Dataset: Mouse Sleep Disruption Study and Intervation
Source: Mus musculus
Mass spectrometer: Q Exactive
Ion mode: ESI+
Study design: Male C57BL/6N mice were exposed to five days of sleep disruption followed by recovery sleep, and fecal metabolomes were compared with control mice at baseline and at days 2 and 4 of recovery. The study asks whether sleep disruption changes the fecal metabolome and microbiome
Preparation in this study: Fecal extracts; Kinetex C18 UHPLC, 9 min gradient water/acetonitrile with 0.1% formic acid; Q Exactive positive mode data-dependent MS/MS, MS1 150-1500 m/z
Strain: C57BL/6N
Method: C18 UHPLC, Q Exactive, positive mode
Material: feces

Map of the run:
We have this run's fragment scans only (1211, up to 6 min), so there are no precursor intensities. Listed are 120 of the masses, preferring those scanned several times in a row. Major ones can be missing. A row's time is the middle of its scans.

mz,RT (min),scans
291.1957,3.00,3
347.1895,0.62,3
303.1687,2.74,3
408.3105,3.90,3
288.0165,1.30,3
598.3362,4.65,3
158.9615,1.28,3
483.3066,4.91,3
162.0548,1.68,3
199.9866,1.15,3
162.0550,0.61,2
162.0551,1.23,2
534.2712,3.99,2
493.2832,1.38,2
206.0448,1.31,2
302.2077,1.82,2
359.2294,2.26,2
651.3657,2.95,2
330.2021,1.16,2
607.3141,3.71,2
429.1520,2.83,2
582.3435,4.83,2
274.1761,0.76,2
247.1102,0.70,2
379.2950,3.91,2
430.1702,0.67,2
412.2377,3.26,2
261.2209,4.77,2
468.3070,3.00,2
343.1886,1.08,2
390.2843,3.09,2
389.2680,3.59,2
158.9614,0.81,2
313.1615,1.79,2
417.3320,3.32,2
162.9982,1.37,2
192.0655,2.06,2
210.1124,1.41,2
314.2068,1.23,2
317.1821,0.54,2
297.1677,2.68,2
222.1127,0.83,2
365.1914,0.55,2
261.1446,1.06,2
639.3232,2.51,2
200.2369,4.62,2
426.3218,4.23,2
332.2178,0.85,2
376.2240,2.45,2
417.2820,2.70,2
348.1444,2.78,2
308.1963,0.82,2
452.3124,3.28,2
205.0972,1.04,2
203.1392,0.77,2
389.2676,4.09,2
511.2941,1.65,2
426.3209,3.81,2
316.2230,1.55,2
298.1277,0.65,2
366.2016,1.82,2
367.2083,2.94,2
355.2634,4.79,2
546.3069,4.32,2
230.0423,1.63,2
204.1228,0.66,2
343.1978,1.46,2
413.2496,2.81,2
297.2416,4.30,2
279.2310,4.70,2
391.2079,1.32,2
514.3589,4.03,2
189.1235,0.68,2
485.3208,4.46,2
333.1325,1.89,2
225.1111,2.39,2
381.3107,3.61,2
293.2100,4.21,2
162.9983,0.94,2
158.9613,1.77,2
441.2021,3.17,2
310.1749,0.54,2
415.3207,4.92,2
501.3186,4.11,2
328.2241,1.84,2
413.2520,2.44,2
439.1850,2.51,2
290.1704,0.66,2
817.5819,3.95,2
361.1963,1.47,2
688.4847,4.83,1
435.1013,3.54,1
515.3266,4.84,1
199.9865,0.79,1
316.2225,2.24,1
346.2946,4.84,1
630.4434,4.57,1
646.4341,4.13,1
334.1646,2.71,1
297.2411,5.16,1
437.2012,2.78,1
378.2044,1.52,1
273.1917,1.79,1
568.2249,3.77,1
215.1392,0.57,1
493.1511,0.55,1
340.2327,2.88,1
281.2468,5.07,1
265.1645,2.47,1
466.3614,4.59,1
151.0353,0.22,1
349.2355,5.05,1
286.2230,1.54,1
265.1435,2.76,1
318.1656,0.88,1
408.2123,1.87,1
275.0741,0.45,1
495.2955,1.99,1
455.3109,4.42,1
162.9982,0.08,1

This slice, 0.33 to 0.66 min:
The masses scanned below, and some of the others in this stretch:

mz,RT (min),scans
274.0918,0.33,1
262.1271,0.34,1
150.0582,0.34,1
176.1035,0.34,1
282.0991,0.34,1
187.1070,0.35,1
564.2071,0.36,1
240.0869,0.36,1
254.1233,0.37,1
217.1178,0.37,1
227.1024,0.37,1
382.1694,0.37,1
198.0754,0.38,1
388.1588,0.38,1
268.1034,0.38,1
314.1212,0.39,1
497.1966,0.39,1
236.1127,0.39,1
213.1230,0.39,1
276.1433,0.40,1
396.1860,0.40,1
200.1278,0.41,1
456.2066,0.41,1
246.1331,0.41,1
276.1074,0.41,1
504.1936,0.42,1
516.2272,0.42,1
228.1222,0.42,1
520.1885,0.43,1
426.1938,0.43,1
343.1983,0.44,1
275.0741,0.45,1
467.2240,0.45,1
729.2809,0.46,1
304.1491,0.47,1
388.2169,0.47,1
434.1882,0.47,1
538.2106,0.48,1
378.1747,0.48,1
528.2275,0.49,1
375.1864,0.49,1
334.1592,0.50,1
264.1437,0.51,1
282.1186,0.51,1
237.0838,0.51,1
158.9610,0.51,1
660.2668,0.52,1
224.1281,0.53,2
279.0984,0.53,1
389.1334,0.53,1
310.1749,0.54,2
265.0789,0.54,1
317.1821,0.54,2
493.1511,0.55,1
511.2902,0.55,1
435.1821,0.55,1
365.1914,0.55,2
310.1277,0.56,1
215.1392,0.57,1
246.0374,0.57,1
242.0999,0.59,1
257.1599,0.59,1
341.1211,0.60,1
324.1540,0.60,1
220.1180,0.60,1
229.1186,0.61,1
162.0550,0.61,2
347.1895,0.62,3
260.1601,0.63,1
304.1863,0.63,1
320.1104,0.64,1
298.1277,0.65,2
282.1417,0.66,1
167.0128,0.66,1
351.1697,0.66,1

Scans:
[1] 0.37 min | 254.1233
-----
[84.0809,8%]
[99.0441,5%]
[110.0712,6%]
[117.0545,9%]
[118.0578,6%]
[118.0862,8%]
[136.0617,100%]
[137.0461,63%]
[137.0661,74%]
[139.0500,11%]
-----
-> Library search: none. Formula: undetermined. Fragments with one fitting formula: 118.0862 C5H12NO2+, 117.0545 C5H9O3+, 84.0809 C5H10N+.

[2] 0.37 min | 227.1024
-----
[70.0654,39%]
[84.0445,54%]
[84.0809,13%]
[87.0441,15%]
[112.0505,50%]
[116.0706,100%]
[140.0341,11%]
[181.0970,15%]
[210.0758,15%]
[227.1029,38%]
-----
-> C10H15N2O4+; most likely C10H14N2O4 as [M+H]+. No structure assigned. (p = 0.81). Likely class: Carboxylic acids and derivatives.
Ranked candidates for C10H14N2O4 [M+H]+: PyroGlu-Pro, O=C1CCC(C(=O)N2CCCC2C(=O)O)N1 (0.28) | something else (0.72)
Peak assignments: 70.0654 C4H8N+ | 84.0445 C4H6NO+ | 84.0809 C5H10N+ | 87.0441 C4H7O2+ | 116.0706 C5H10NO2+ | 140.0341 C6H6NO3+ | 181.0970 C9H13N2O2+ | 210.0758 C10H12NO4+ | 227.1029 precursor

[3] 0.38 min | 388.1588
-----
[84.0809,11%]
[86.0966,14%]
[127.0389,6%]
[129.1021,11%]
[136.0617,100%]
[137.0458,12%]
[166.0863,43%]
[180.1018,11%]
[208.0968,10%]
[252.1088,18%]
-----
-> C17H26NO9+; most likely C17H25NO9 as [M+H]+. No structure assigned. A better scan would help confirm this. (p = 0.77).
Peak assignments: 84.0809 C5H10N+ | 86.0966 C5H12N+ | 127.0389 C6H7O3+ | 137.0458 C7H7NO2+• | 166.0863 C9H12NO2+ | 180.1018 C10H14NO2+ | 208.0968 C11H14NO3+ | 252.1088 C9H18NO7+

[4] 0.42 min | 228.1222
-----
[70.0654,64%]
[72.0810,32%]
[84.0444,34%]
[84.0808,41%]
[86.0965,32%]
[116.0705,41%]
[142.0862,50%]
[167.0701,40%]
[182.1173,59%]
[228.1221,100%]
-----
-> Ion formula C11H18NO4+; adduct and structure open. (p = 1.00).
Peak assignments: 70.0654 C4H8N+ | 72.0810 C4H10N+ | 84.0444 C4H6NO+ | 84.0808 C5H10N+ | 86.0965 C5H12N+ | 116.0705 C5H10NO2+ | 142.0862 C7H12NO2+ | 167.0701 C9H11O3+ | 182.1173 C10H16NO2+ | 228.1221 precursor

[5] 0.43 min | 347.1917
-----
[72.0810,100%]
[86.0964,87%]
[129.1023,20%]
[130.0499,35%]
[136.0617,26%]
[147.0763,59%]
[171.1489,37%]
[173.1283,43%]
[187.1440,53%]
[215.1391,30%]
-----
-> C14H27N4O6+; most likely C14H26N4O6 as [M+H]+. No structure assigned. (p = 0.98).
Peak assignments: 72.0810 C4H10N+ | 86.0964 C5H12N+ | 129.1023 C6H13N2O+ | 130.0499 C5H8NO3+ | 147.0763 C5H11N2O3+ | 171.1489 C9H19N2O+ | 173.1283 C8H17N2O2+ | 187.1440 C9H19N2O2+ | 215.1391 C10H19N2O3+

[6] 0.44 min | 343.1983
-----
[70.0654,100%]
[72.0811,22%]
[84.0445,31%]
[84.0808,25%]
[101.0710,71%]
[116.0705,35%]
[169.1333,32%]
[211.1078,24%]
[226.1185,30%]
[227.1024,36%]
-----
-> C15H27N4O5+; most likely C15H26N4O5 as [M+H]+. No structure assigned. (p = 0.99). Likely class: Carboxylic acids and derivatives.
Peak assignments: 70.0654 C4H8N+ | 72.0811 C4H10N+ | 84.0445 C4H6NO+ | 84.0808 C5H10N+ | 101.0710 C4H9N2O+ | 116.0705 C5H10NO2+ | 169.1333 C9H17N2O+ | 211.1078 C10H15N2O3+ | 226.1185 C10H16N3O3+ | 227.1024 C10H15N2O4+

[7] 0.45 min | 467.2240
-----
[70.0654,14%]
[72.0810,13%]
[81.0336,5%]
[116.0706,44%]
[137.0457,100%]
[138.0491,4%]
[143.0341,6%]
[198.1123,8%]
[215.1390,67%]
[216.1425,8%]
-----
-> Ion formula C19H35N2O11+; adduct and structure open. Another ion of the same compound would help confirm this. (p = 0.92).
Peak assignments: 70.0654 C4H8N+ | 72.0810 C4H10N+ | 81.0336 C5H5O+ | 116.0706 C5H10NO2+ | 143.0341 C6H7O4+ | 198.1123 C10H16NO3+ | 215.1390 C10H19N2O3+

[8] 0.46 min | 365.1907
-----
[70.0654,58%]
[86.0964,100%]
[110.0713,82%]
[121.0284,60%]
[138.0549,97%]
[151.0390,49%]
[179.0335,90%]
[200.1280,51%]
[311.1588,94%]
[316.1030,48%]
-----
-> C15H29N2O8+; most likely C15H28N2O8 as [M+H]+. No structure assigned. A better scan would help confirm this. (p = 0.81).
Peak assignments: 70.0654 C4H8N+ | 86.0964 C5H12N+ | 121.0284 C7H5O2+ | 138.0549 C7H8NO2+ | 151.0390 C8H7O3+ | 179.0335 C9H7O4+ | 200.1280 C10H18NO3+ | 311.1588 C15H23N2O5+

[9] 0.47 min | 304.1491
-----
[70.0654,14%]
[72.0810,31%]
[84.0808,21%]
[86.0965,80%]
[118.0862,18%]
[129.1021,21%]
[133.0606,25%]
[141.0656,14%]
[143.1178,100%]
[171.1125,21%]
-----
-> C12H22N3O6+; most likely C12H21N3O6 as [M+H]+. No structure assigned. (p = 0.92).
Ranked candidates for C12H21N3O6 [M+H]+: Gly-Ile-Asp, CCC(C)C(NC(=O)CN)C(=O)NC(CC(=O)O)C(=O)O (0.10) | Gly-Leu-Asp, CC(C)CC(NC(=O)CN)C(=O)NC(CC(=O)O)C(=O)O (0.06) | something else (0.84)
Peak assignments: 70.0654 C4H8N+ | 72.0810 C4H10N+ | 84.0808 C5H10N+ | 86.0965 C5H12N+ | 118.0862 C5H12NO2+ | 129.1021 C6H13N2O+ | 133.0606 C4H9N2O3+ | 141.0656 C6H9N2O2+ | 143.1178 C7H15N2O+ | 171.1125 C8H15N2O2+

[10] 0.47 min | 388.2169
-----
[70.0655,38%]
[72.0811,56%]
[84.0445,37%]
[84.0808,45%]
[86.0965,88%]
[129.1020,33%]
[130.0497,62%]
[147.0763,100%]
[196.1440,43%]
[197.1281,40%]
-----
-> Tentatively Gln-Leu-Gln, CC(C)CC(NC(=O)C(N)CCC(N)=O)C(=O)NC(CCC(N)=O)C(=O)O or a related isomer (C16H29N5O6, [M+H]+). (p = 0.52). Likely class: Polypeptides.
Ranked candidates for C16H29N5O6 [M+H]+: Gln-Leu-Gln, CC(C)CC(NC(=O)C(N)CCC(N)=O)C(=O)NC(CCC(N)=O)C(=O)O (0.39) | Gln-Ile-Gln, CCC(C)C(NC(=O)C(N)CCC(N)=O)C(=O)NC(CCC(N)=O)C(=O)O (0.06) | something else (0.55)
Peak assignments: 70.0655 C4H8N+ | 72.0811 C4H10N+ | 84.0445 C4H6NO+ | 84.0808 C5H10N+ | 86.0965 C5H12N+ | 129.1020 C6H13N2O+ | 130.0497 C5H8NO3+ | 147.0763 C5H11N2O3+ | 196.1440 C10H18N3O+ | 197.1281 C10H17N2O2+

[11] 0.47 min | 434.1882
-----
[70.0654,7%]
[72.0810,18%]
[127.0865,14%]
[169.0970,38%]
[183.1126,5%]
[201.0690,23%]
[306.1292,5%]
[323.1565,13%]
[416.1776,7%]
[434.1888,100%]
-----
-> C17H32N5O4S2+; most likely C17H31N5O4S2 as [M+H]+. No structure assigned. (p = 0.87). Likely class: Carboxylic acids and derivatives.
Peak assignments: 70.0654 C4H8N+ | 72.0810 C4H10N+ | 127.0865 C6H11N2O+ | 169.0970 C8H13N2O2+ | 183.1126 C9H15N2O2+ | 323.1565 C12H27N4O2S2+ | 416.1776 C17H30N5O3S2+ | 434.1888 precursor

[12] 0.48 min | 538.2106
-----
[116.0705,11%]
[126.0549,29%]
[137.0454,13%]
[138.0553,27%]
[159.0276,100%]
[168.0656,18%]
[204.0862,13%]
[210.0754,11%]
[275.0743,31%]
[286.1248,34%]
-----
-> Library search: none. Tentative formulas, best first: C22H36NO14+, score 0.46. Fragments with one fitting formula: 116.0705 C5H10NO2+.

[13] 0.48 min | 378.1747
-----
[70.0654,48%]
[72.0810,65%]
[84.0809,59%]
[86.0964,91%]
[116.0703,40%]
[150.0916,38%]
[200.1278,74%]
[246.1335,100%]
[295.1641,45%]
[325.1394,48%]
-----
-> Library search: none. Tentative formulas, best first: C16H28NO9+, score 0.65. Under C16H28NO9+: peaks explained: 246.1335 C11H20NO5+, 200.1278 C10H18NO3+, 150.0916 C9H12NO+. Precursor loses C5H8O4 to 246.1335.

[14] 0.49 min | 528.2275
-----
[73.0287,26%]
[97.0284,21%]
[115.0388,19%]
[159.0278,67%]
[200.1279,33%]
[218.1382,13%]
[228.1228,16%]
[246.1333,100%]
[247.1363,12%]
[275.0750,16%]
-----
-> Ion formula C21H38NO14+; adduct and structure open. (p = 0.90).
Peak assignments: 73.0287 C3H5O2+ | 97.0284 C5H5O2+ | 115.0388 C5H7O3+ | 159.0278 C6H7O5+ | 200.1279 C10H18NO3+ | 218.1382 C10H20NO4+ | 228.1228 C11H18NO4+ | 246.1333 C11H20NO5+ | 275.0750 C11H15O8+

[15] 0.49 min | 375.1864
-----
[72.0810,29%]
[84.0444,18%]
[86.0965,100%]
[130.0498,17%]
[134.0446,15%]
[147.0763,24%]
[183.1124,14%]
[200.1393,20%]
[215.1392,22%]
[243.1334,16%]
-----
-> Ion formula probably C15H27N4O7+. (p = 0.52).
Peak assignments: 72.0810 C4H10N+ | 84.0444 C4H6NO+ | 86.0965 C5H12N+ | 130.0498 C5H8NO3+ | 134.0446 C4H8NO4+ | 147.0763 C5H11N2O3+ | 183.1124 C9H15N2O2+ | 200.1393 C9H18N3O2+ | 215.1392 C10H19N2O3+ | 243.1334 C11H19N2O4+

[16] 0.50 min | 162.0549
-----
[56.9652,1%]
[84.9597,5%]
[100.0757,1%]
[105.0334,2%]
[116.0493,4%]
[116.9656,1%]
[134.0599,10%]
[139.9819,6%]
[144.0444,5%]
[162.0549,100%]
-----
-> C9H8NO2+; most likely C9H7NO2 as [M+H]+. No structure assigned. (p = 0.80).
Ranked candidates for C9H7NO2 [M+H]+: 2,4-Quinolinediol, Oc1cc(O)c2ccccc2n1 (0.13) | 2,3-dihydroisoquinoline-1,4-dione, O=C1CNC(=O)c2ccccc21 (0.04) | quinoline-2,6-diol, Oc1ccc2nc(O)ccc2c1 (0.03) | 1,2-dihydroisoquinoline-3,4-dione, O=C1NCc2ccccc2C1=O (0.03) | something else (0.77)
Peak assignments: 105.0334 C7H5O+ | 116.0493 C8H6N+ | 134.0599 C8H8NO+ | 144.0444 C9H6NO+ | 162.0549 precursor

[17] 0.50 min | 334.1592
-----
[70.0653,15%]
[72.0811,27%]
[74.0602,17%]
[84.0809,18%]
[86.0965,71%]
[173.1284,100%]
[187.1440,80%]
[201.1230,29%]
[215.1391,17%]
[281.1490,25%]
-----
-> C13H24N3O7+; most likely C13H23N3O7 as [M+H]+. No structure assigned. (p = 0.98).
Peak assignments: 70.0653 C4H8N+ | 72.0811 C4H10N+ | 74.0602 C3H8NO+ | 84.0809 C5H10N+ | 86.0965 C5H12N+ | 173.1284 C8H17N2O2+ | 187.1440 C9H19N2O2+ | 201.1230 C9H17N2O3+ | 215.1391 C10H19N2O3+

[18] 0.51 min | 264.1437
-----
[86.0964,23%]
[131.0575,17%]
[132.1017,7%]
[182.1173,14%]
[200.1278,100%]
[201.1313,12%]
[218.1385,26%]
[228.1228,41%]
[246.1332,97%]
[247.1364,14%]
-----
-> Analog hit: a known compound | CC(C)CC(NC(C=O)C(O)C(O)C(O)CO)C(=O)O | [M+H]+ | delta -30.0106 | -CH2O. (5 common, 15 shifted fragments) Formula C11H21NO6, [M+H]+. Treat the relationship as a lead only.
Peak assignments: 86.0964 C5H12N+ | 132.1017 C6H14NO2+ | 182.1173 C10H16NO2+ | 200.1278 C10H18NO3+ | 218.1385 C10H20NO4+ | 228.1228 C11H18NO4+ | 246.1332 C11H20NO5+

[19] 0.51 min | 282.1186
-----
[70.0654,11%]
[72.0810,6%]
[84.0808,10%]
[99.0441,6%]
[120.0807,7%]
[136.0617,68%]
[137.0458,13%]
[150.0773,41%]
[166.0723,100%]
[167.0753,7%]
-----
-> C11H16N5O4+; most likely C11H15N5O4 as [M+H]+. No structure assigned. (p = 0.82). Likely class: Purine nucleosides.
Peak assignments: 70.0654 C4H8N+ | 72.0810 C4H10N+ | 84.0808 C5H10N+ | 99.0441 C5H7O2+ | 120.0807 C8H10N+ | 136.0617 C5H6N5+ | 137.0458 C5H5N4O+ | 150.0773 C6H8N5+ | 166.0723 C6H8N5O+

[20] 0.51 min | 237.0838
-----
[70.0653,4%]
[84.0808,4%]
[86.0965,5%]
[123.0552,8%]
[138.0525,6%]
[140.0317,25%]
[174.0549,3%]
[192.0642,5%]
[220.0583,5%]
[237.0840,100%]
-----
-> C9H14N2NaO4+; most likely C9H14N2O4 as [M+Na]+. No structure assigned. (p = 0.96). Likely class: Carboxylic acids and derivatives.
Ranked candidates for C9H14N2O4 [M+Na]+: NC(=O)CCC(=O)N1CCCC1C(=O)O (in silico) (0.09) | 1-(2-acetamidoacetyl)pyrrolidine-2-carboxylic acid, CC(=O)NCC(=O)N1CCCC1C(=O)O (0.06) | something else (0.85)
Peak assignments: 70.0653 C4H8N+ | 84.0808 C5H10N+ | 86.0965 C5H12N+ | 123.0552 C6H7N2O+ | 138.0525 C5H9NNaO2+ | 140.0317 C4H7NNaO3+ | 192.0642 C8H11NNaO3+ | 220.0583 C9H11NNaO4+ | 237.0840 precursor

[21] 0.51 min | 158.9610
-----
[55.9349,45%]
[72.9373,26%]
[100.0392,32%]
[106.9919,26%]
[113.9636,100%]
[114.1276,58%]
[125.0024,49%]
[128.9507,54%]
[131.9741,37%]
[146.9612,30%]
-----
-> Reads as inorganic or metal-containing ion. (p = 0.80)

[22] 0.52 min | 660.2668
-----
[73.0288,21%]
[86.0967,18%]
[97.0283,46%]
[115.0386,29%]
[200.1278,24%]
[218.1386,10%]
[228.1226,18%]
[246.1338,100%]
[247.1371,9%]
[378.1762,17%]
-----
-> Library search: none. Tentative formulas, best first: C26H46NO18+, score 0.17. Fragments with one fitting formula: 115.0386 C5H7O3+, 86.0967 C5H12N+, 73.0288 C3H5O2+. Commonly read as 86.0967 (leucine or isoleucine immonium), though other structures fit.

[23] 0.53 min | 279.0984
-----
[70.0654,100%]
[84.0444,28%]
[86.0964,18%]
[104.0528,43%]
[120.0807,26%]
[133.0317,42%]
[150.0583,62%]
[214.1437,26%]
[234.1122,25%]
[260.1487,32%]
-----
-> [M+H]+ of C10H18N2O5S; probably gamma-Glutamylmethionine, CSCCC(NC(=O)CCC(N)C(=O)O)C(=O)O or a near isomer. (p = 0.73). Likely class: Carboxylic acids and derivatives.
Ranked candidates for C10H18N2O5S [M+H]+: gamma-Glutamylmethionine, CSCCC(NC(=O)CCC(N)C(=O)O)C(=O)O (0.26) | something else (0.74)
Peak assignments: 70.0654 C4H8N+ | 84.0444 C4H6NO+ | 86.0964 C5H12N+ | 104.0528 C4H10NS+ | 120.0807 C8H10N+ | 133.0317 C5H9O2S+ | 150.0583 C5H12NO2S+

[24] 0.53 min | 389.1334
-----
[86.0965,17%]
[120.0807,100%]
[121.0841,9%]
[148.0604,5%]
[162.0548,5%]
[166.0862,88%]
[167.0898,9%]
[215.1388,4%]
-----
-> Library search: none. Formula: undetermined. Fragments with one fitting formula: 120.0807 C8H10N+, 86.0965 C5H12N+. Commonly read as 120.0807 (phenylalanine immonium), 86.0965 (leucine or isoleucine immonium), though other structures fit.

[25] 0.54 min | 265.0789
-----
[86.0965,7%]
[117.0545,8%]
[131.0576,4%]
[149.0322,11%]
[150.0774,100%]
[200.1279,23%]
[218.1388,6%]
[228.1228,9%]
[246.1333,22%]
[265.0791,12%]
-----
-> [M+Na]+ of C10H14N2O5; best candidate, uncertain: Thymidine, Cc1cn(C2CC(O)C(CO)O2)c(=O)[nH]c1=O. (p = 0.70). Likely class: Pyrimidine nucleosides.
Ranked candidates for C10H14N2O5 [M+Na]+: Thymidine, Cc1cn(C2CC(O)C(CO)O2)c(=O)[nH]c1=O (0.70) | CC=C1C(=O)NC(=O)N1C1CC(O)C(CO)O1 (0.04) | CC(=O)C1=NC(=O)N(C2CC(O)C(CO)O2)C1 (0.04) | something else (0.22)
Peak assignments: 86.0965 C5H12N+ | 117.0545 C5H9O3+ | 131.0576 C6H8N2Na+ | 149.0322 C5H6N2NaO2+ | 265.0791 precursor

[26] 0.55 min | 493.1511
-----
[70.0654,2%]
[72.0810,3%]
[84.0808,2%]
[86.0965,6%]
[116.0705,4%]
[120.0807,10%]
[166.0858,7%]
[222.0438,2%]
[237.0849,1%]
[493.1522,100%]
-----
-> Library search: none. Formula: undetermined. Fragments with one fitting formula: 120.0807 C8H10N+, 116.0705 C5H10NO2+, 86.0965 C5H12N+, 84.0808 C5H10N+, 72.0810 C4H10N+, 70.0654 C4H8N+. Commonly read as 120.0807 (phenylalanine immonium), 86.0965 (leucine or isoleucine immonium), 84.0808 (lysine or pipecolate immonium), though other structures fit.

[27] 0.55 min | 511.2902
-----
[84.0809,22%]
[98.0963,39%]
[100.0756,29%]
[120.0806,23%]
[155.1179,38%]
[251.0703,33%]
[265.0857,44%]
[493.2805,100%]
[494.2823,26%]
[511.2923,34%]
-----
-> C28H39N4O5+; most likely C28H38N4O5 as [M+H]+. No structure assigned. (p = 0.77).
Peak assignments: 84.0809 C5H10N+ | 98.0963 C6H12N+ | 100.0756 C5H10NO+ | 120.0806 C8H10N+ | 155.1179 C8H15N2O+ | 251.0703 C16H11O3+ | 265.0857 C17H13O3+ | 493.2805 C28H37N4O4+ | 511.2923 precursor

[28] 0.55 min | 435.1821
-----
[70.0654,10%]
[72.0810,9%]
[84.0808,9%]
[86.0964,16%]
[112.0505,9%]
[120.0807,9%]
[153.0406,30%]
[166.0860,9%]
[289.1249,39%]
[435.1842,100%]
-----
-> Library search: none. Formula: undetermined. Precursor loses C6H10O4 to 289.1249. Fragments with one fitting formula: 120.0807 C8H10N+, 86.0964 C5H12N+, 84.0808 C5H10N+, 72.0810 C4H10N+, 70.0654 C4H8N+. Commonly read as 120.0807 (phenylalanine immonium), 86.0964 (leucine or isoleucine immonium), 84.0808 (lysine or pipecolate immonium), though other structures fit.

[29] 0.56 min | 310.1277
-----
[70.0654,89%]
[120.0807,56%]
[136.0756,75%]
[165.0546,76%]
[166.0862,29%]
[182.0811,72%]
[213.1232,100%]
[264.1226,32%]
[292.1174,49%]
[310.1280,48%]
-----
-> Ion formula C15H20NO6+; adduct and structure open. (p = 0.99). Likely class: Carboxylic acids and derivatives.
Peak assignments: 70.0654 C4H8N+ | 120.0807 C8H10N+ | 136.0756 C8H10NO+ | 165.0546 C9H9O3+ | 166.0862 C9H12NO2+ | 182.0811 C9H12NO3+ | 264.1226 C14H18NO4+ | 292.1174 C15H18NO5+ | 310.1280 precursor

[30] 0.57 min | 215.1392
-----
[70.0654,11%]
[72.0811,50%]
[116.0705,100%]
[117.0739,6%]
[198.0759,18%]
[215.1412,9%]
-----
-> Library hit: Valylproline; C10H18N2O3; [M+H]+; C1CCC(C(=O)O)N1C(=O)C(N)C(C)C. Class: Organic acids and derivatives / Carboxylic acids and derivatives.
Peak assignments: 70.0654 C4H8N+ pyrrolinium (proline/pyrrolidine immonium) | 72.0811 C4H10N+ valine immonium | 116.0705 C5H10NO2+ from *N1CCCC1C(=O)O | 215.1412 precursor

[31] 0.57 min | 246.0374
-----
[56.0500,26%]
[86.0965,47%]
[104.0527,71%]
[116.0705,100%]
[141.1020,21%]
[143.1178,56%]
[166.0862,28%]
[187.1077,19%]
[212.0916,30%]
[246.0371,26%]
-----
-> Ion formula C10H9NNaO5+; adduct and structure open. Another ion of the same compound would help confirm this. Some main peaks are unassigned, so the spectrum may be mixed.

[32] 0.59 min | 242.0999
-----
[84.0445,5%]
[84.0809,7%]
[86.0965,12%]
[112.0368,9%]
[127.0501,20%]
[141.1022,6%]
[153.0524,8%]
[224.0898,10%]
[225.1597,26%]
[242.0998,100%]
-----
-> Ion formula C9H17NNaO5+; adduct and structure open.

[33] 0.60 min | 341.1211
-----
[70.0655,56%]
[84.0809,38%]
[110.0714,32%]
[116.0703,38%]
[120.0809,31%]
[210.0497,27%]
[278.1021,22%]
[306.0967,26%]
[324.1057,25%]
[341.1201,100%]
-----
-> Tentatively histidyltyrosine, NC(Cc1cnc[nH]1)C(=O)NC(Cc1ccc(O)cc1)C(=O)O or a related isomer (C15H18N4O4, [M+Na]+). A better scan would help confirm this. (p = 0.61).
Peak assignments: 70.0655 C4H8N+ | 84.0809 C5H10N+ | 110.0714 C5H8N3+ | 116.0703 C5H10NO2+ | 120.0809 C8H10N+ | 341.1201 precursor

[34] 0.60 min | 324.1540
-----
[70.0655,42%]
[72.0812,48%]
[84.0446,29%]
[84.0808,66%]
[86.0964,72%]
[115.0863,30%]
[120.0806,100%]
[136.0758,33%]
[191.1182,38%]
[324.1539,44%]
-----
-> Tentatively Phe-Ala-Ser, CC(NC(=O)C(N)Cc1ccccc1)C(=O)NC(CO)C(=O)O or a related isomer (C15H21N3O5, [M+H]+). (p = 0.67).
Peak assignments: 70.0655 C4H8N+ | 72.0812 C4H10N+ | 84.0446 C4H6NO+ | 84.0808 C5H10N+ | 86.0964 C5H12N+ | 115.0863 C5H11N2O+ | 120.0806 C8H10N+ | 136.0758 C8H10NO+ | 191.1182 C11H15N2O+ | 324.1539 precursor

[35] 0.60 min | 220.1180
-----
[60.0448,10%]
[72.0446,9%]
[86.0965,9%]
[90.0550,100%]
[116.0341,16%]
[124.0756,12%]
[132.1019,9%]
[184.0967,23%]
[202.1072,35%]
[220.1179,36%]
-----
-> C9H17NO5, seen as [M+H]+. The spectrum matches pantothenic acid, CC(C)(CO)C(O)C(=O)NCCC(=O)O (MSI level 2). Class: Organic oxygen compounds / Organooxygen compounds.
Peak assignments: 72.0446 C3H6NO+ | 86.0965 C5H12N+ | 90.0550 C3H8NO2+ | 116.0341 C4H6NO3+ from *C(=O)NCCC(=O)O | 124.0756 C7H10NO+ | 184.0967 C9H14NO3+ | 202.1072 C9H16NO4+ | 220.1179 precursor

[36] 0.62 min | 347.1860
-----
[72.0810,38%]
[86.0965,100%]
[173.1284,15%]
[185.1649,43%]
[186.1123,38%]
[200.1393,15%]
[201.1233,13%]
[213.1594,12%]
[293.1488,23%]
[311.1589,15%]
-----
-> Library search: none. Formula: undetermined. Fragments with one fitting formula: 86.0965 C5H12N+, 72.0810 C4H10N+. Commonly read as 86.0965 (leucine or isoleucine immonium), though other structures fit.

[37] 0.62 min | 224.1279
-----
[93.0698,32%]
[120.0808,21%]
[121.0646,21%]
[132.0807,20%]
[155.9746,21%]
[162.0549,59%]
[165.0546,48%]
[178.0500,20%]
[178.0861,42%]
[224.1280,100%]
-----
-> Ion formula probably C12H18NO3+. (p = 0.52).
Peak assignments: 93.0698 C7H9+ | 120.0808 C8H10N+ | 121.0646 C8H9O+ | 132.0807 C9H10N+ | 162.0549 C9H8NO2+ | 165.0546 C9H9O3+ | 178.0861 C10H12NO2+ | 224.1280 precursor

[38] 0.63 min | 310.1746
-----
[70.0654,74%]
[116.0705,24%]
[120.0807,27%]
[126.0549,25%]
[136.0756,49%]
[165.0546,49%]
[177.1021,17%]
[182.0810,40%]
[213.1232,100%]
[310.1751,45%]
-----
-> [M+H]+ of C15H23N3O4; probably Pro-Pro-Pro, O=C(O)C1CCCN1C(=O)C1CCCN1C(=O)C1CCCN1 or a near isomer. (p = 0.73). Likely class: Polypeptides.
Peak assignments: 70.0654 C4H8N+ | 116.0705 C5H10NO2+ | 120.0807 C8H10N+ | 126.0549 C6H8NO2+ | 136.0756 C8H10NO+ | 165.0546 C9H9O3+ | 177.1021 C10H13N2O+ | 182.0810 C9H12NO3+ | 213.1232 C10H17N2O3+ | 310.1751 precursor

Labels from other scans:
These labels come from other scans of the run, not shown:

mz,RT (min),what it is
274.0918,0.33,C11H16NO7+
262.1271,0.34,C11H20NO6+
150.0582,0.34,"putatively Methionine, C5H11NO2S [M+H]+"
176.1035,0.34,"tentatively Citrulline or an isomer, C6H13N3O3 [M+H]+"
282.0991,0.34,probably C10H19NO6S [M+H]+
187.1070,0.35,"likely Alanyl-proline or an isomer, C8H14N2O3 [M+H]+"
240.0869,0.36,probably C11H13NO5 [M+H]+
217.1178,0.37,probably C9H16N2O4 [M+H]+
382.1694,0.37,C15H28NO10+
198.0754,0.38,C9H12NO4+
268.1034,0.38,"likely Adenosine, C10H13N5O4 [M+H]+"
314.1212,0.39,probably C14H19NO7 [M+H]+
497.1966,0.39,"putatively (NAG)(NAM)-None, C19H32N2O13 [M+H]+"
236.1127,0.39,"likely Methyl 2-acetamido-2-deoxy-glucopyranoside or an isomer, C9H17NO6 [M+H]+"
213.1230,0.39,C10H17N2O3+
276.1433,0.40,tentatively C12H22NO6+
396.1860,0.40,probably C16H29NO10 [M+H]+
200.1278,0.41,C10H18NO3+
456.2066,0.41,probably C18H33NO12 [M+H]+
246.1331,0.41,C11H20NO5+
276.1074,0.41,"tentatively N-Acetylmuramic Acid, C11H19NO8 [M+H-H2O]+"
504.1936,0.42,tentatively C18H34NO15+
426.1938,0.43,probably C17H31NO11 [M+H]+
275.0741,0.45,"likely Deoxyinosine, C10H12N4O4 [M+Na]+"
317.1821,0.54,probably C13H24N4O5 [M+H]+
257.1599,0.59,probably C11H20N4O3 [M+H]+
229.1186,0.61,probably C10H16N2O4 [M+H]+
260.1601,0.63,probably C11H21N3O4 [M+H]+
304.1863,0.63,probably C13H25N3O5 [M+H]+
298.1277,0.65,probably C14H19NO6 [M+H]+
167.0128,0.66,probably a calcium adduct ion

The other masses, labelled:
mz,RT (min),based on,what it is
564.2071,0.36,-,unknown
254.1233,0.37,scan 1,unknown
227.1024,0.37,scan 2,probably C10H14N2O4 [M+H]+
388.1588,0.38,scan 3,probably C17H25NO9 [M+H]+
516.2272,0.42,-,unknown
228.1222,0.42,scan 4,C11H18NO4+
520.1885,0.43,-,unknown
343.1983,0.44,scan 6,probably C15H26N4O5 [M+H]+
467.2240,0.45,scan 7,probably C19H35N2O11+
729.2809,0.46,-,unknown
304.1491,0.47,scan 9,probably C12H21N3O6 [M+H]+
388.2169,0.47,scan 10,"tentatively Gln-Leu-Gln or an isomer, C16H29N5O6 [M+H]+"
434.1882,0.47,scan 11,probably C17H31N5O4S2 [M+H]+
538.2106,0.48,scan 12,unknown
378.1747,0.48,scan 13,unknown
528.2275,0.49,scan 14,C21H38NO14+
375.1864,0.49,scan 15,tentatively C15H27N4O7+
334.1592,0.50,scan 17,probably C13H23N3O7 [M+H]+
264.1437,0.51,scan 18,probably C11H21NO6 [M+H]+
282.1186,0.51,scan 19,probably C11H15N5O4 [M+H]+
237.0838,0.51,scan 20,probably C9H14N2O4 [M+Na]+
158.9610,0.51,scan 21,probably an inorganic or metal-containing ion
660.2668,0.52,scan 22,unknown
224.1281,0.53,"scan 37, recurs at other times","tentatively C12H18NO3+ (perhaps background, or a peak's tail)"
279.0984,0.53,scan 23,"likely gamma-Glutamylmethionine or an isomer, C10H18N2O5S [M+H]+"
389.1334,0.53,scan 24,unknown
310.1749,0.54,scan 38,"likely Pro-Pro-Pro or an isomer, C15H23N3O4 [M+H]+"
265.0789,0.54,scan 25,"tentatively Thymidine, C10H14N2O5 [M+Na]+"
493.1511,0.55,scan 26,unknown
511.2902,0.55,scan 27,probably C28H38N4O5 [M+H]+
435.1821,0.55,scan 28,unknown
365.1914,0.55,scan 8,probably C15H28N2O8 [M+H]+
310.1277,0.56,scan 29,C15H20NO6+
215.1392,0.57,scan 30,"putatively Valylproline, C10H18N2O3 [M+H]+"
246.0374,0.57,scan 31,probably C10H9NNaO5+ (the spectrum may be mixed)
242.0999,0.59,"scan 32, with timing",probably [M+Na]+ of the molecule that gives 220.1180 (putatively pantothenic acid)
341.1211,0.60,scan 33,"tentatively histidyltyrosine or an isomer, C15H18N4O4 [M+Na]+"
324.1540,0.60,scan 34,"tentatively Phe-Ala-Ser or an isomer, C15H21N3O5 [M+H]+"
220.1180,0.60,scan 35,"putatively pantothenic acid, C9H17NO5 [M+H]+"
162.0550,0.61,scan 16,probably C9H7NO2 [M+H]+
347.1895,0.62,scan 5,probably C14H26N4O6 [M+H]+
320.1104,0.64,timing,probably [M+Na]+ of the molecule that gives 298.1277 (C14H19NO6)
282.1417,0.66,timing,probably [M+Na]+ of the molecule that gives 260.1601 (C11H21N3O4)
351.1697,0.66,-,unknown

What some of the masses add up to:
- At 0.60 min, 2 masses probably come from one molecule, putatively pantothenic acid (C9H17NO5): 220.1180 [M+H]+ and 242.0999 [M+Na]+.
- At 0.63 min, 2 masses probably come from one molecule, C11H21N3O4: 260.1601 [M+H]+ and 282.1417 [M+Na]+.
- At 0.65 min, 2 masses probably come from one molecule, C14H19NO6: 298.1277 [M+H]+ and 320.1104 [M+Na]+.